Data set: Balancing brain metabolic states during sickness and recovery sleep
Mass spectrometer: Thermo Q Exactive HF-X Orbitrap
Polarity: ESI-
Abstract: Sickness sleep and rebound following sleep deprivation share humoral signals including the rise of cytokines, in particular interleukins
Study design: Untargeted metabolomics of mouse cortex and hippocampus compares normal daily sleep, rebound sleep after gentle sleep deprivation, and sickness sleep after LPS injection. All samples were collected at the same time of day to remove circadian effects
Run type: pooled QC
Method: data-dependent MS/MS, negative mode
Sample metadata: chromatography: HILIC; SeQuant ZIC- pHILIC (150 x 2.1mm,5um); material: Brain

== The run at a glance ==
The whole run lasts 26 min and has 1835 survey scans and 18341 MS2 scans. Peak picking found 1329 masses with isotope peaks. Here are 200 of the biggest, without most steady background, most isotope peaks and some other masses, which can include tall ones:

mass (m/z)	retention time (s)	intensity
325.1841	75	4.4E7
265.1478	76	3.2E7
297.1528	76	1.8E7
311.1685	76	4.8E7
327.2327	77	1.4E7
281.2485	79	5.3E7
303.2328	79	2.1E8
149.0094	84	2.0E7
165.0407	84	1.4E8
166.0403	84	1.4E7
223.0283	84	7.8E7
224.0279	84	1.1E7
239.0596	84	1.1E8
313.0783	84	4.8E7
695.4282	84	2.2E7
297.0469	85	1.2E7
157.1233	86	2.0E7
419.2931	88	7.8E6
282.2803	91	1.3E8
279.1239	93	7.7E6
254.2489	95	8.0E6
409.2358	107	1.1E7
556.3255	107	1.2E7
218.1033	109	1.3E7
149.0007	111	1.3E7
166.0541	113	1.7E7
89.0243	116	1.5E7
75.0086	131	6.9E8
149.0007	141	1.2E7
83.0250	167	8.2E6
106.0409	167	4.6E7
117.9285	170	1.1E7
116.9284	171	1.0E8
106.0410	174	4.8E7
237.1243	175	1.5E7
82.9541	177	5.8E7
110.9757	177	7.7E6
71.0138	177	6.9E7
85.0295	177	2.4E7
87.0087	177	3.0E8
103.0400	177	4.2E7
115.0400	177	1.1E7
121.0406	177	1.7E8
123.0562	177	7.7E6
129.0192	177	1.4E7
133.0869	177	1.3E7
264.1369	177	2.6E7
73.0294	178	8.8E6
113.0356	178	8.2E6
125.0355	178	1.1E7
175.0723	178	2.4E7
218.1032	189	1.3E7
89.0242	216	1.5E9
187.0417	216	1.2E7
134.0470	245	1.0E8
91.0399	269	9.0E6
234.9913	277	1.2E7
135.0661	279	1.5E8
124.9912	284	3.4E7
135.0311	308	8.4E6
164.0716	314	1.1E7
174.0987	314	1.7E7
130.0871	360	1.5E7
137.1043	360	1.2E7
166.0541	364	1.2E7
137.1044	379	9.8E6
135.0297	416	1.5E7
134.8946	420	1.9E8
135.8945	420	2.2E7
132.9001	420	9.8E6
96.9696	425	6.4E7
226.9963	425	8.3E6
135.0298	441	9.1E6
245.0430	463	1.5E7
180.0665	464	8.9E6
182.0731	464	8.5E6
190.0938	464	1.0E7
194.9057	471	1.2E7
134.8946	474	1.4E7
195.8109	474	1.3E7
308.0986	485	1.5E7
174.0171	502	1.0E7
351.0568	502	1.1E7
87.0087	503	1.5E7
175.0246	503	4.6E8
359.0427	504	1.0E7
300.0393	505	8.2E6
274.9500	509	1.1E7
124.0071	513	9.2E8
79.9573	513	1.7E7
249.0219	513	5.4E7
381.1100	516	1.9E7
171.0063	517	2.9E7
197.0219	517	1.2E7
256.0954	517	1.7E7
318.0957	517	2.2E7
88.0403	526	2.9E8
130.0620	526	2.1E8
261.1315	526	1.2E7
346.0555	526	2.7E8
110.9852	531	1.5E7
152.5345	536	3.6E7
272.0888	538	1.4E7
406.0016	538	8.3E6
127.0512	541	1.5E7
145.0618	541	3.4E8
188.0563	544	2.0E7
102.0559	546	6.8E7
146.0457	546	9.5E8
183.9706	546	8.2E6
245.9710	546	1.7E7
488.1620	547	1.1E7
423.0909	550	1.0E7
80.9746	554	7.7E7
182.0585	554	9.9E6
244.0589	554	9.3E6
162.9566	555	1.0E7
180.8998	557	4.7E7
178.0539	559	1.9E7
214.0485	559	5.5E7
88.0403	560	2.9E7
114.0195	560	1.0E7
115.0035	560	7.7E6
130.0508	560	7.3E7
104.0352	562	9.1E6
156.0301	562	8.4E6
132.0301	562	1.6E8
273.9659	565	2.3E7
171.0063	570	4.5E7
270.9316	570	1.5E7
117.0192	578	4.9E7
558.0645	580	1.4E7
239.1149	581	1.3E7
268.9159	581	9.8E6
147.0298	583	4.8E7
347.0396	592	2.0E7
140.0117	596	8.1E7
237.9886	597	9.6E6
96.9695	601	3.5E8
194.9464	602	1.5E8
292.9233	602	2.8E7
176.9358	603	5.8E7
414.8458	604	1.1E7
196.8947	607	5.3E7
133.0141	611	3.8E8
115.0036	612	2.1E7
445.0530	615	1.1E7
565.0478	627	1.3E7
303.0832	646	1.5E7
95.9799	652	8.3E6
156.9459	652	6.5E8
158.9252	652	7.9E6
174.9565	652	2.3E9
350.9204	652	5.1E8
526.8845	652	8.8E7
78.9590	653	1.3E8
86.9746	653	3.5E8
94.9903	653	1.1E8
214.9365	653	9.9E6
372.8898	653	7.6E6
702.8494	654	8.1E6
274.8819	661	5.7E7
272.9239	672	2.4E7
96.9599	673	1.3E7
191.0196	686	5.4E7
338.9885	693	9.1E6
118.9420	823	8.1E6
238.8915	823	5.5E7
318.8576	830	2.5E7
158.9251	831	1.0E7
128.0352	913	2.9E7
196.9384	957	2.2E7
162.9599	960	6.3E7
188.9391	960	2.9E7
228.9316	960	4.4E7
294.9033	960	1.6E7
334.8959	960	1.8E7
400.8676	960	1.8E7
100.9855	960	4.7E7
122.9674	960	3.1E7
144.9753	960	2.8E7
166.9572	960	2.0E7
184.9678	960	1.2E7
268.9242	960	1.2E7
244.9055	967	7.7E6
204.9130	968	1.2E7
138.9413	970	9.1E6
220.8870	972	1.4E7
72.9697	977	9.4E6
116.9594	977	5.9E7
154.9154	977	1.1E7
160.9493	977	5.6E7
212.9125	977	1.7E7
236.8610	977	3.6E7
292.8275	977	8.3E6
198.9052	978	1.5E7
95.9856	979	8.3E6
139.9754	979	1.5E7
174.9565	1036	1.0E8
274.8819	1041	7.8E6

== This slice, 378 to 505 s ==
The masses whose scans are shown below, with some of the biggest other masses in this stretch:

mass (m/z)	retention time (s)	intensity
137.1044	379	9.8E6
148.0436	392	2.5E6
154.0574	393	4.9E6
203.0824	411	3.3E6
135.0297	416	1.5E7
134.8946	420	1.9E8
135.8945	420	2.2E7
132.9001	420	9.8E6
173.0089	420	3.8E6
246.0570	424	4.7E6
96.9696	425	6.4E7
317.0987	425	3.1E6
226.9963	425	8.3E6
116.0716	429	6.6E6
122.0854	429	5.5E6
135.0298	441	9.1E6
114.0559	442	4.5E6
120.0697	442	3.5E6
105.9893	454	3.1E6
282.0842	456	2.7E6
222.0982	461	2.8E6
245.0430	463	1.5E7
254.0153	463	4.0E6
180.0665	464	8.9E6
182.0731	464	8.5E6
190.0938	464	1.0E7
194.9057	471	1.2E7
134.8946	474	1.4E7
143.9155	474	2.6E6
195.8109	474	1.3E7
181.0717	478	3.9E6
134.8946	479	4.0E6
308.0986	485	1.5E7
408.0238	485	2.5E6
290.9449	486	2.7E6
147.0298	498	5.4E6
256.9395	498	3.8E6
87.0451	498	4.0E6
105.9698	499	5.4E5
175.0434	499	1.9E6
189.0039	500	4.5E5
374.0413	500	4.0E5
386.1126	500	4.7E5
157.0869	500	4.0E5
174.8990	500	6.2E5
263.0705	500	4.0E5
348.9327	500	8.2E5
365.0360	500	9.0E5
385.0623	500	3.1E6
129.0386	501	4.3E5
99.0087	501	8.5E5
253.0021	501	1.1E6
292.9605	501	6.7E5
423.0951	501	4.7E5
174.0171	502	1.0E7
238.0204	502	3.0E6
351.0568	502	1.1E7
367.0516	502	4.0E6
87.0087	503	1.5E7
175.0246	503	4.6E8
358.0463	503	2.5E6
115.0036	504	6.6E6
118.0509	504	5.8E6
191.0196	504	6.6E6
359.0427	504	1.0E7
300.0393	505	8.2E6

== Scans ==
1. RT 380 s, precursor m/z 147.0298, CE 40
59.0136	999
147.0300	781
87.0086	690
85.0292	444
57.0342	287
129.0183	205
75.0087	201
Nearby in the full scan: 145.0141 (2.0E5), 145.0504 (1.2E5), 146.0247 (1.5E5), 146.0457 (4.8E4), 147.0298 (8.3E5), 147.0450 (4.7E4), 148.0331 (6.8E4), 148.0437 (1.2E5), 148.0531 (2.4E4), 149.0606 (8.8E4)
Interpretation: The ion is C5H7O5-.
Assigned peaks: 57.0342: C3H5O- (C2H2O4 lost) | 59.0136: C2H3O2- (C3H4O3 lost) | 75.0087: C2H3O3- (C3H4O2 lost) | 85.0292: C4H5O2- (CH2O3 lost) | 87.0086: C3H3O3- (C2H4O2 lost) | 129.0183: C5H5O4- (H2O lost) | 147.0300: C5H7O5- precursor

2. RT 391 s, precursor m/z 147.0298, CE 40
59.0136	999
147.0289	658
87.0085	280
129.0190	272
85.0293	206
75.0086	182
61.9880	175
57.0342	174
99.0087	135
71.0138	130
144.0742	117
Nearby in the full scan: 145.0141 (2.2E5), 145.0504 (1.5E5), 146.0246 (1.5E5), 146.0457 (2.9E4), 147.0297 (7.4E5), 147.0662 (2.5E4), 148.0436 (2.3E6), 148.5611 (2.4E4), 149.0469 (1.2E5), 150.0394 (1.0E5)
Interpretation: The ion is C5H7O5-.
Assigned peaks: 57.0342: C3H5O- (C2H2O4 lost) | 59.0136: C2H3O2- (C3H4O3 lost) | 71.0138: C3H3O2- (C2H4O3 lost) | 75.0086: C2H3O3- (C3H4O2 lost) | 85.0293: C4H5O2- (CH2O3 lost) | 87.0085: C3H3O3- (C2H4O2 lost) | 99.0087: C4H3O3- (CH4O2 lost) | 129.0190: C5H5O4- (H2O lost) | 147.0289: C5H7O5- precursor

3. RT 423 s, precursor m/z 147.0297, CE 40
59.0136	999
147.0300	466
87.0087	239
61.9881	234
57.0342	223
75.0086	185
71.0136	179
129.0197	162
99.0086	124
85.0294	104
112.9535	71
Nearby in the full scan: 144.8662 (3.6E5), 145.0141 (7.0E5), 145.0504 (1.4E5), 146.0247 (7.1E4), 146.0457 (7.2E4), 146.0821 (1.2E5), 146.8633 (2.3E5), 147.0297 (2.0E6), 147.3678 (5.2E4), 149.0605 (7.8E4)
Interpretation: The ion is C5H7O5-.
Assigned peaks: 57.0342: C3H5O- (C2H2O4 lost) | 59.0136: C2H3O2- (C3H4O3 lost) | 71.0136: C3H3O2- (C2H4O3 lost) | 75.0086: C2H3O3- (C3H4O2 lost) | 85.0294: C4H5O2- (CH2O3 lost) | 87.0087: C3H3O3- (C2H4O2 lost) | 99.0086: C4H3O3- (CH4O2 lost) | 129.0197: C5H5O4- (H2O lost) | 147.0300: C5H7O5- precursor

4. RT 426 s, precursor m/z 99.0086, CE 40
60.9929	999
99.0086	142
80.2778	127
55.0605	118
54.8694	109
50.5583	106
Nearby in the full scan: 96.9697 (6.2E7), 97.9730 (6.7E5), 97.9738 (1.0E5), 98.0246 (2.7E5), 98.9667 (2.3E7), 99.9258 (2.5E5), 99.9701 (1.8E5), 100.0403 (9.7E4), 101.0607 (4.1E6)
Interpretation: Likely formula C4H4O3 ([M-H]-, ion C4H3O3-). A better scan would help confirm this. The spectrum may be mixed.
Assigned peaks: 60.9929: CHO3- (C3H2 lost) | 99.0086: C4H3O3- precursor
Structure candidates for C4H4O3 [M-H]-, most likely first: 31% Succinic anhydride, O=C1CCC(=O)O1 | 69% something else

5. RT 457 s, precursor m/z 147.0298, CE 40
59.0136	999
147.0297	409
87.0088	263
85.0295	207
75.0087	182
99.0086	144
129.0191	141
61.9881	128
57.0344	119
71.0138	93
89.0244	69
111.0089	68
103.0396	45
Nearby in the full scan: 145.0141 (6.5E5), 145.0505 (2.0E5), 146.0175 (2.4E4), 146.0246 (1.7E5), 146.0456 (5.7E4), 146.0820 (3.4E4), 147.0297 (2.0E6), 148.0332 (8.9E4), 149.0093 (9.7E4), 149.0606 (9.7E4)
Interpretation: The ion is C5H7O5-.
Assigned peaks: 57.0344: C3H5O- (C2H2O4 lost) | 59.0136: C2H3O2- (C3H4O3 lost) | 71.0138: C3H3O2- (C2H4O3 lost) | 75.0087: C2H3O3- (C3H4O2 lost) | 85.0295: C4H5O2- (CH2O3 lost) | 87.0088: C3H3O3- (C2H4O2 lost) | 89.0244: C3H5O3- (C2H2O2 lost) | 99.0086: C4H3O3- (CH4O2 lost) | 103.0396: C4H7O3- (CO2 lost) | 111.0089: C5H3O3- (2 H2O lost) | 129.0191: C5H5O4- (H2O lost) | 147.0297: C5H7O5- precursor

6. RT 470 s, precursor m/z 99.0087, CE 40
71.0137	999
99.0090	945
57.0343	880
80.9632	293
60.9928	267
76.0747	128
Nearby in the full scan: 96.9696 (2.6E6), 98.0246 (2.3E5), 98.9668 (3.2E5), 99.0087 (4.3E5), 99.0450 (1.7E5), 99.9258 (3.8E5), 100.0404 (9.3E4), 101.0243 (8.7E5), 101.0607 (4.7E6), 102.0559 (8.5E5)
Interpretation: Likely formula C4H4O3 ([M-H]-, ion C4H3O3-). The spectrum may be mixed.

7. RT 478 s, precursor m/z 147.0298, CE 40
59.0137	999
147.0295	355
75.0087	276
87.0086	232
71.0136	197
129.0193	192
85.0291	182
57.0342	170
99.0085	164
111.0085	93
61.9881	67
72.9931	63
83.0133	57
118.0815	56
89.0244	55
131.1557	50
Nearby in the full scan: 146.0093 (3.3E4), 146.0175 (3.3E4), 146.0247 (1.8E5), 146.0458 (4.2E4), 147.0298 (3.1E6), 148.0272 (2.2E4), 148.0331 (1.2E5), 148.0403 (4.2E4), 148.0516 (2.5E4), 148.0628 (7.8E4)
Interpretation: The ion is C5H7O5-.
Assigned peaks: 57.0342: C3H5O- (C2H2O4 lost) | 59.0137: C2H3O2- (C3H4O3 lost) | 71.0136: C3H3O2- (C2H4O3 lost) | 72.9931: C2HO3- (C3H6O2 lost) | 75.0087: C2H3O3- (C3H4O2 lost) | 83.0133: C4H3O2- (CH2O2 + H2O lost) | 85.0291: C4H5O2- (CH2O3 lost) | 87.0086: C3H3O3- (C2H4O2 lost) | 89.0244: C3H5O3- (C2H2O2 lost) | 99.0085: C4H3O3- (CH4O2 lost) | 111.0085: C5H3O3- (2 H2O lost) | 129.0193: C5H5O4- (H2O lost) | 147.0295: C5H7O5- precursor

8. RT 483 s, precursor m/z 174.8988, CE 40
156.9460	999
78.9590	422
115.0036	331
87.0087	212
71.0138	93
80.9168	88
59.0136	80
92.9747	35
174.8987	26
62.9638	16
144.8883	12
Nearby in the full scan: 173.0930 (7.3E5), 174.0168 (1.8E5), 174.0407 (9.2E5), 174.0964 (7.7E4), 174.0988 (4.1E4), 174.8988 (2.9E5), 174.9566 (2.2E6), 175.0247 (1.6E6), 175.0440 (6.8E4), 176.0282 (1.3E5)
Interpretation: Reads as inorganic or metal-containing ion. The spectrum may be mixed.

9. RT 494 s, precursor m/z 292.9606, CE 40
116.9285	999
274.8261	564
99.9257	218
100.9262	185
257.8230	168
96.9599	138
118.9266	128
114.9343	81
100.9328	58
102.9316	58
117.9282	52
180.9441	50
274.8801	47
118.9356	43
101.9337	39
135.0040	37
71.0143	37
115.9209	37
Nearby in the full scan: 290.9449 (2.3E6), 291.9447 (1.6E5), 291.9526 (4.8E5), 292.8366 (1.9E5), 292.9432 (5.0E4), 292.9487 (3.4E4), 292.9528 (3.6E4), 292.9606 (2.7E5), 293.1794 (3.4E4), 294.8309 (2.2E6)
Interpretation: Reads as inorganic or metal-containing ion. The spectrum may be mixed.

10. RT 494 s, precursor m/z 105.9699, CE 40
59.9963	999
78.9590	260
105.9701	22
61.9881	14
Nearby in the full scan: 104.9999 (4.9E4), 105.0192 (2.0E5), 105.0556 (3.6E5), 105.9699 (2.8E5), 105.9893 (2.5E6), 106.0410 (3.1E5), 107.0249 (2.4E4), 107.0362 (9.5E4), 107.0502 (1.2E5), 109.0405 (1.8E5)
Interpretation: Tentative composition CHNO3P-. Some main peaks are unassigned, so the spectrum may be mixed. The spectrum may be mixed.

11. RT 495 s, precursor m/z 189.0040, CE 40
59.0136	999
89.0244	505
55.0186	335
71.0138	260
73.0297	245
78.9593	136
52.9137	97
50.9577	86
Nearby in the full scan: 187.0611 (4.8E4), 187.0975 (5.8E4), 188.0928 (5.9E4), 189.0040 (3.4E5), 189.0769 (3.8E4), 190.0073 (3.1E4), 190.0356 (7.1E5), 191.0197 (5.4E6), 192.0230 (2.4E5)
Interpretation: The ion is C6H5O7-.
Assigned peaks: 55.0186: C3H3O- (C3H2O6 lost) | 59.0136: C2H3O2- (C4H2O5 lost) | 71.0138: C3H3O2- (C3H2O5 lost) | 73.0297: C3H5O2- (C3O5 lost) | 89.0244: C3H5O3- (C3O4 lost)

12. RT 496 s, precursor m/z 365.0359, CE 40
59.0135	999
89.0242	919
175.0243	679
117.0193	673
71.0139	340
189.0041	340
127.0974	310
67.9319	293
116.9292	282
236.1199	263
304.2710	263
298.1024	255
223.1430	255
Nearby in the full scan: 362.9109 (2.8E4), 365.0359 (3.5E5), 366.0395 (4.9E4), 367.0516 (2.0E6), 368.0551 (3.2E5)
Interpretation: Tentative composition C12H13O13-.
Assigned peaks: 59.0135: C2H3O2- | 71.0139: C3H3O2- | 89.0242: C3H5O3- | 117.0193: C4H5O4- | 175.0243: C6H7O6- (C6H6O7 lost) | 189.0041: C6H5O7- (C6H8O6 lost)

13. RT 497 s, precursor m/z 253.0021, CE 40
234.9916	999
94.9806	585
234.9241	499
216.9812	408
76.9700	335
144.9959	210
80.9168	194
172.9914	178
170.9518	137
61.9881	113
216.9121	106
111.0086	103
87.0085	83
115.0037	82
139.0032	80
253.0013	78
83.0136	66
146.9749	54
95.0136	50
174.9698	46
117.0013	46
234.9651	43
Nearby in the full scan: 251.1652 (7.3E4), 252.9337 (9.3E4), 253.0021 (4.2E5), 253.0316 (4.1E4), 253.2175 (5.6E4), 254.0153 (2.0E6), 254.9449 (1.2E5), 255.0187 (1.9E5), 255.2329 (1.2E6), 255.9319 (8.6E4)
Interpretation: Losses from the precursor: H2O to 234.9916, 2 H2O to 216.9812, C6H8O6 to 76.9700. Fragments with one fitting formula: 115.0037 C4H3O4-, 111.0086 C5H3O3-, 95.0136 C5H3O2-, 87.0085 C3H3O3-, 83.0136 C4H3O2-.

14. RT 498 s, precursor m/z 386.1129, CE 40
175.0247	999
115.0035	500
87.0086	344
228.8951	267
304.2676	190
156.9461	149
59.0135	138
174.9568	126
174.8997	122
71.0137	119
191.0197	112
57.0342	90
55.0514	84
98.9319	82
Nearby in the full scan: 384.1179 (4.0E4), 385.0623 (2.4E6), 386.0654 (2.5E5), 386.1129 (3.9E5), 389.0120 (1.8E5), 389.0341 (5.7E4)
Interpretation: Fragments with one fitting formula: 115.0035 C4H3O4-, 87.0086 C3H3O3-, 71.0137 C3H3O2-, 59.0135 C2H3O2-, 57.0342 C3H5O-.

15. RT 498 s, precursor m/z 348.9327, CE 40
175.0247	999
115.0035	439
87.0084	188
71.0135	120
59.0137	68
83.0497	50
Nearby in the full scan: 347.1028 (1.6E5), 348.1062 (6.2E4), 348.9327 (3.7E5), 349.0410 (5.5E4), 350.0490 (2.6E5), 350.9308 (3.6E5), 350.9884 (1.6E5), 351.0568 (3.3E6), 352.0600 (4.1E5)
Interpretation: Fragments with one fitting formula: 115.0035 C4H3O4-, 87.0084 C3H3O3-, 83.0497 C5H7O-, 71.0135 C3H3O2-, 59.0137 C2H3O2-.

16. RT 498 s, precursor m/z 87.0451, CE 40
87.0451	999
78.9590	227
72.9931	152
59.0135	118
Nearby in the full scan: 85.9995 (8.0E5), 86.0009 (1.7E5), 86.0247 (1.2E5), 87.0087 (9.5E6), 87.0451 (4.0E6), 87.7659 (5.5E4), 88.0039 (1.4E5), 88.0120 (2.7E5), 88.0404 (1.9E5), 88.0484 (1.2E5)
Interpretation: Likely formula C4H8O2 ([M-H]-, ion C4H7O2-). The spectrum may be mixed.

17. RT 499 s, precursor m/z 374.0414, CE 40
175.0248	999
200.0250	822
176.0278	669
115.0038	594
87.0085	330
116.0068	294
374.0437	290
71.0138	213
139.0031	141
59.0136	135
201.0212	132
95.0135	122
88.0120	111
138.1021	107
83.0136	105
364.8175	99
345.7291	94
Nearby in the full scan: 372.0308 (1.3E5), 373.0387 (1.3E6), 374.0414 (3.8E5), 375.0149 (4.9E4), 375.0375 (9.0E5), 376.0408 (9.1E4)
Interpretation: Fragments with one fitting formula: 115.0038 C4H3O4-, 95.0135 C5H3O2-, 87.0085 C3H3O3-, 83.0136 C4H3O2-, 71.0138 C3H3O2-, 59.0136 C2H3O2-.

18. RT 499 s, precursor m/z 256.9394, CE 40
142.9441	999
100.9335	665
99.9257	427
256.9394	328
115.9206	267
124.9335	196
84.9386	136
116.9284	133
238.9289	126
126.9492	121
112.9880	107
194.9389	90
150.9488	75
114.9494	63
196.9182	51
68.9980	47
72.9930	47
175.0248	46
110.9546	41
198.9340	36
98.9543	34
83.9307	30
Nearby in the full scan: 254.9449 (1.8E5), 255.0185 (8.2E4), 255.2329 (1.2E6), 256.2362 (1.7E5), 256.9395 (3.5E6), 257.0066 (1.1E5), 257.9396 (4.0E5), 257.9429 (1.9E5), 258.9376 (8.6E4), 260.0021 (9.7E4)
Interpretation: Reads as inorganic or metal-containing ion.

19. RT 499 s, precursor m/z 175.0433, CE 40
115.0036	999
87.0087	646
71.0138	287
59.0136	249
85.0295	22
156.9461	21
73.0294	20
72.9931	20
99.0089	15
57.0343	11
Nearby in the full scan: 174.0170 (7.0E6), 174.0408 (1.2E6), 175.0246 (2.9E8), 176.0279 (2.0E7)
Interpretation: Fragments with one fitting formula: 87.0087 C3H3O3-, 71.0138 C3H3O2-, 59.0136 C2H3O2-. The spectrum may be mixed.

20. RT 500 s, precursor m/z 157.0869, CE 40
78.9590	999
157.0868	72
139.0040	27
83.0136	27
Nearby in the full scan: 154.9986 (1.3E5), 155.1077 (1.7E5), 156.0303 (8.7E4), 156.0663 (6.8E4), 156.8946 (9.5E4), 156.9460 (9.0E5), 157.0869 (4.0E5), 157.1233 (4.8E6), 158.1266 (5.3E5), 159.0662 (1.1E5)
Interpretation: The ion is C8H13O3-. The spectrum may be mixed.

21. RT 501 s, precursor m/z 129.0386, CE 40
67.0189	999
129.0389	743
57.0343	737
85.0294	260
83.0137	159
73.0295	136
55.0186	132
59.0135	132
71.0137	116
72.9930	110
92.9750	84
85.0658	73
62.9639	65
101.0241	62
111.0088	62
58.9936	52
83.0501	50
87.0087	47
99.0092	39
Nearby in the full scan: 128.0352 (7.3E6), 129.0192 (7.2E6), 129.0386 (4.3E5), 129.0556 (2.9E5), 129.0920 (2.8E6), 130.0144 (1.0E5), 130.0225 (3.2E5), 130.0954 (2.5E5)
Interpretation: The ion is C5H6NO3-. The selected precursor is its M+1 isotope peak. The spectrum may be mixed.

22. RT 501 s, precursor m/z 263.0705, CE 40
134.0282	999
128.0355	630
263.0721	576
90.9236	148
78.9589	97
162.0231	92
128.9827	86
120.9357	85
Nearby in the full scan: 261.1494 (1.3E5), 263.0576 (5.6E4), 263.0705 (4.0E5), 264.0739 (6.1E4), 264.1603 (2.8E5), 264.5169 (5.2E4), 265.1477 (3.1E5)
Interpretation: Losses from the precursor: C5H7NO3 to 134.0282. Ranked ion formulas (unconfirmed): C9H15N2O5S-, score 0.88. The first would be C9H16N2O5S as [M-H]-. Under C9H15N2O5S-: assigned ions: 162.0231 C5H8NO3S-, 134.0282 C4H8NO2S-, 128.9827 C4HO5-, 128.0355 C5H6NO3-.

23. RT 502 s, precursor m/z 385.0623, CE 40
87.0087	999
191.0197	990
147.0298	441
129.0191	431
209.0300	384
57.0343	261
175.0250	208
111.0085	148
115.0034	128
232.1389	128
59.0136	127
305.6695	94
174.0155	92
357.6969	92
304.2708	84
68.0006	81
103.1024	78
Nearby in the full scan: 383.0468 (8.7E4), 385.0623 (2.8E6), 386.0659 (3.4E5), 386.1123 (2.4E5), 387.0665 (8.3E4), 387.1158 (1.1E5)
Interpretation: Tentative composition C12H17O14-. This ion alone may not settle the call.
Assigned peaks: 57.0343: C3H5O- | 59.0136: C2H3O2- | 87.0087: C3H3O3- | 111.0085: C5H3O3- | 115.0034: C4H3O4- | 129.0191: C5H5O4- | 147.0298: C5H7O5- | 175.0250: C6H7O6- | 191.0197: C6H7O7- (C6H10O7 lost) | 209.0300: C6H9O8- (C6H8O6 lost)

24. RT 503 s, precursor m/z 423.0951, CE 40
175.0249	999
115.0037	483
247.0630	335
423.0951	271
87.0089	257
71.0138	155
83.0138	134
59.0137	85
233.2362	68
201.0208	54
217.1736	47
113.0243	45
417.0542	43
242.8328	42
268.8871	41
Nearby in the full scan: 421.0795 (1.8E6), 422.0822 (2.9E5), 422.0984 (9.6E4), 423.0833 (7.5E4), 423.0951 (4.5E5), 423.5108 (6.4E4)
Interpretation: Losses from the precursor: C6H8O6 to 247.0630. Fragments with one fitting formula: 115.0037 C4H3O4-, 87.0089 C3H3O3-, 83.0138 C4H3O2-, 71.0138 C3H3O2-, 59.0137 C2H3O2-.

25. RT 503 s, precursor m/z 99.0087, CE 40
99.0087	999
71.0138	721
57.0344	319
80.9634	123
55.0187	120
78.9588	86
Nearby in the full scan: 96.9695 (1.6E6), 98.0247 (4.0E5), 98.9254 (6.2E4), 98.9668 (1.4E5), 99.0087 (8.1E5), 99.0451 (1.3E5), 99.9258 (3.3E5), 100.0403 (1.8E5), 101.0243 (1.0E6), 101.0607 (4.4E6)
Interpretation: Likely formula C4H4O3 ([M-H]-, ion C4H3O3-).
Assigned peaks: 55.0187: C3H3O- (CO2 lost) | 71.0138: C3H3O2- (CO lost) | 99.0087: C4H3O3- precursor

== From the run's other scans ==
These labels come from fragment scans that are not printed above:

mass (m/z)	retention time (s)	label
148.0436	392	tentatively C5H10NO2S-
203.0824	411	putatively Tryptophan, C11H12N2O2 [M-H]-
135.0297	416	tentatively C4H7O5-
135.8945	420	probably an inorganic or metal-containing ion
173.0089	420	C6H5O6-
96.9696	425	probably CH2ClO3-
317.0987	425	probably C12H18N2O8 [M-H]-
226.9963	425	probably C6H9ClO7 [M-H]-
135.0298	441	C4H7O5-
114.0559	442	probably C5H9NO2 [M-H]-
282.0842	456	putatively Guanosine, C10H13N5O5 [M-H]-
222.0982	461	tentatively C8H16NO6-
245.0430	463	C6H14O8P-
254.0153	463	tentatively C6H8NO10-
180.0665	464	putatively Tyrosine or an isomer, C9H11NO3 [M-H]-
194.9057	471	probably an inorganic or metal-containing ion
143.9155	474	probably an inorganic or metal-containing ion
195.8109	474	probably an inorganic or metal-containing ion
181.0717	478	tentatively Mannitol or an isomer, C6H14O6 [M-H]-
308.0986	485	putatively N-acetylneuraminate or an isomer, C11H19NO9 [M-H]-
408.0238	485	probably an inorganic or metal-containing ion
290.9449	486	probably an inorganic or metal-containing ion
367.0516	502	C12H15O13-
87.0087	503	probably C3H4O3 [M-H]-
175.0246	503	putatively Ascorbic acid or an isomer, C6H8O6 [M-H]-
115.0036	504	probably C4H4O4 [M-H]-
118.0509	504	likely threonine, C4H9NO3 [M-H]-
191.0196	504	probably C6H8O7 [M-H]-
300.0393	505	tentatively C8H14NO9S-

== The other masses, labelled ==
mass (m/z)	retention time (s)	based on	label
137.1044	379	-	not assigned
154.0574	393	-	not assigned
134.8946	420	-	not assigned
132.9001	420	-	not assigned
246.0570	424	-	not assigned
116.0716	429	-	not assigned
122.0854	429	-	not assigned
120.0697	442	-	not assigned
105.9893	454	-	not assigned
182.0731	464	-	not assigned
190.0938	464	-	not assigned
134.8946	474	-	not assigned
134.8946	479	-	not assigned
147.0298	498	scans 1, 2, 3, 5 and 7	C5H7O5-
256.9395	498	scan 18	probably an inorganic or metal-containing ion
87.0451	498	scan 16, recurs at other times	probably C4H8O2 [M-H]- (the spectrum may be mixed) (perhaps background, or a peak's tail)
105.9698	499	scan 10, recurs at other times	tentatively CHNO3P- (the spectrum may be mixed) (perhaps background, or a peak's tail)
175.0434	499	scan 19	not assigned
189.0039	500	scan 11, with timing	C6H5O7-, probably an in-source fragment of the molecule that gives 365.0360 (tentatively C12H13O13-)
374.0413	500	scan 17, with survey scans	probably an isotope peak of 373.0387
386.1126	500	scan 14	not assigned
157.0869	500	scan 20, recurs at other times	probably C8H13O3- (the spectrum may be mixed) (perhaps background, or a peak's tail)
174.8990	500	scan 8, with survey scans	probably an isotope peak of 172.9009
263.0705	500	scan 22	not assigned
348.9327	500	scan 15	not assigned
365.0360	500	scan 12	tentatively C12H13O13-
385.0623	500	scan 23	tentatively C12H17O14-
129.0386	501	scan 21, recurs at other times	perhaps an isotope peak of C5H6NO3- (perhaps background, or a peak's tail)
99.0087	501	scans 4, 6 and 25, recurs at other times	probably C4H4O3 [M-H]- (the spectrum may be mixed) (perhaps background, or a peak's tail)
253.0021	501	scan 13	not assigned
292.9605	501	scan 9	probably an inorganic or metal-containing ion
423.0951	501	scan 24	not assigned
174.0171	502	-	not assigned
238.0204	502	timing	probably [M+NO3]- of the molecule that gives 175.0246 (putatively Ascorbic acid or an isomer)
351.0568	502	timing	probably [2M-H]- of the molecule that gives 175.0246 (putatively Ascorbic acid or an isomer)
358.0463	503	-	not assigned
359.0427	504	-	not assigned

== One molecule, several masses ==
- At 503 s, 3 masses probably come from one molecule, putatively Ascorbic acid or an isomer (C6H8O6): 175.0246 [M-H]-, 238.0204 [M+NO3]- and 351.0568 [2M-H]-.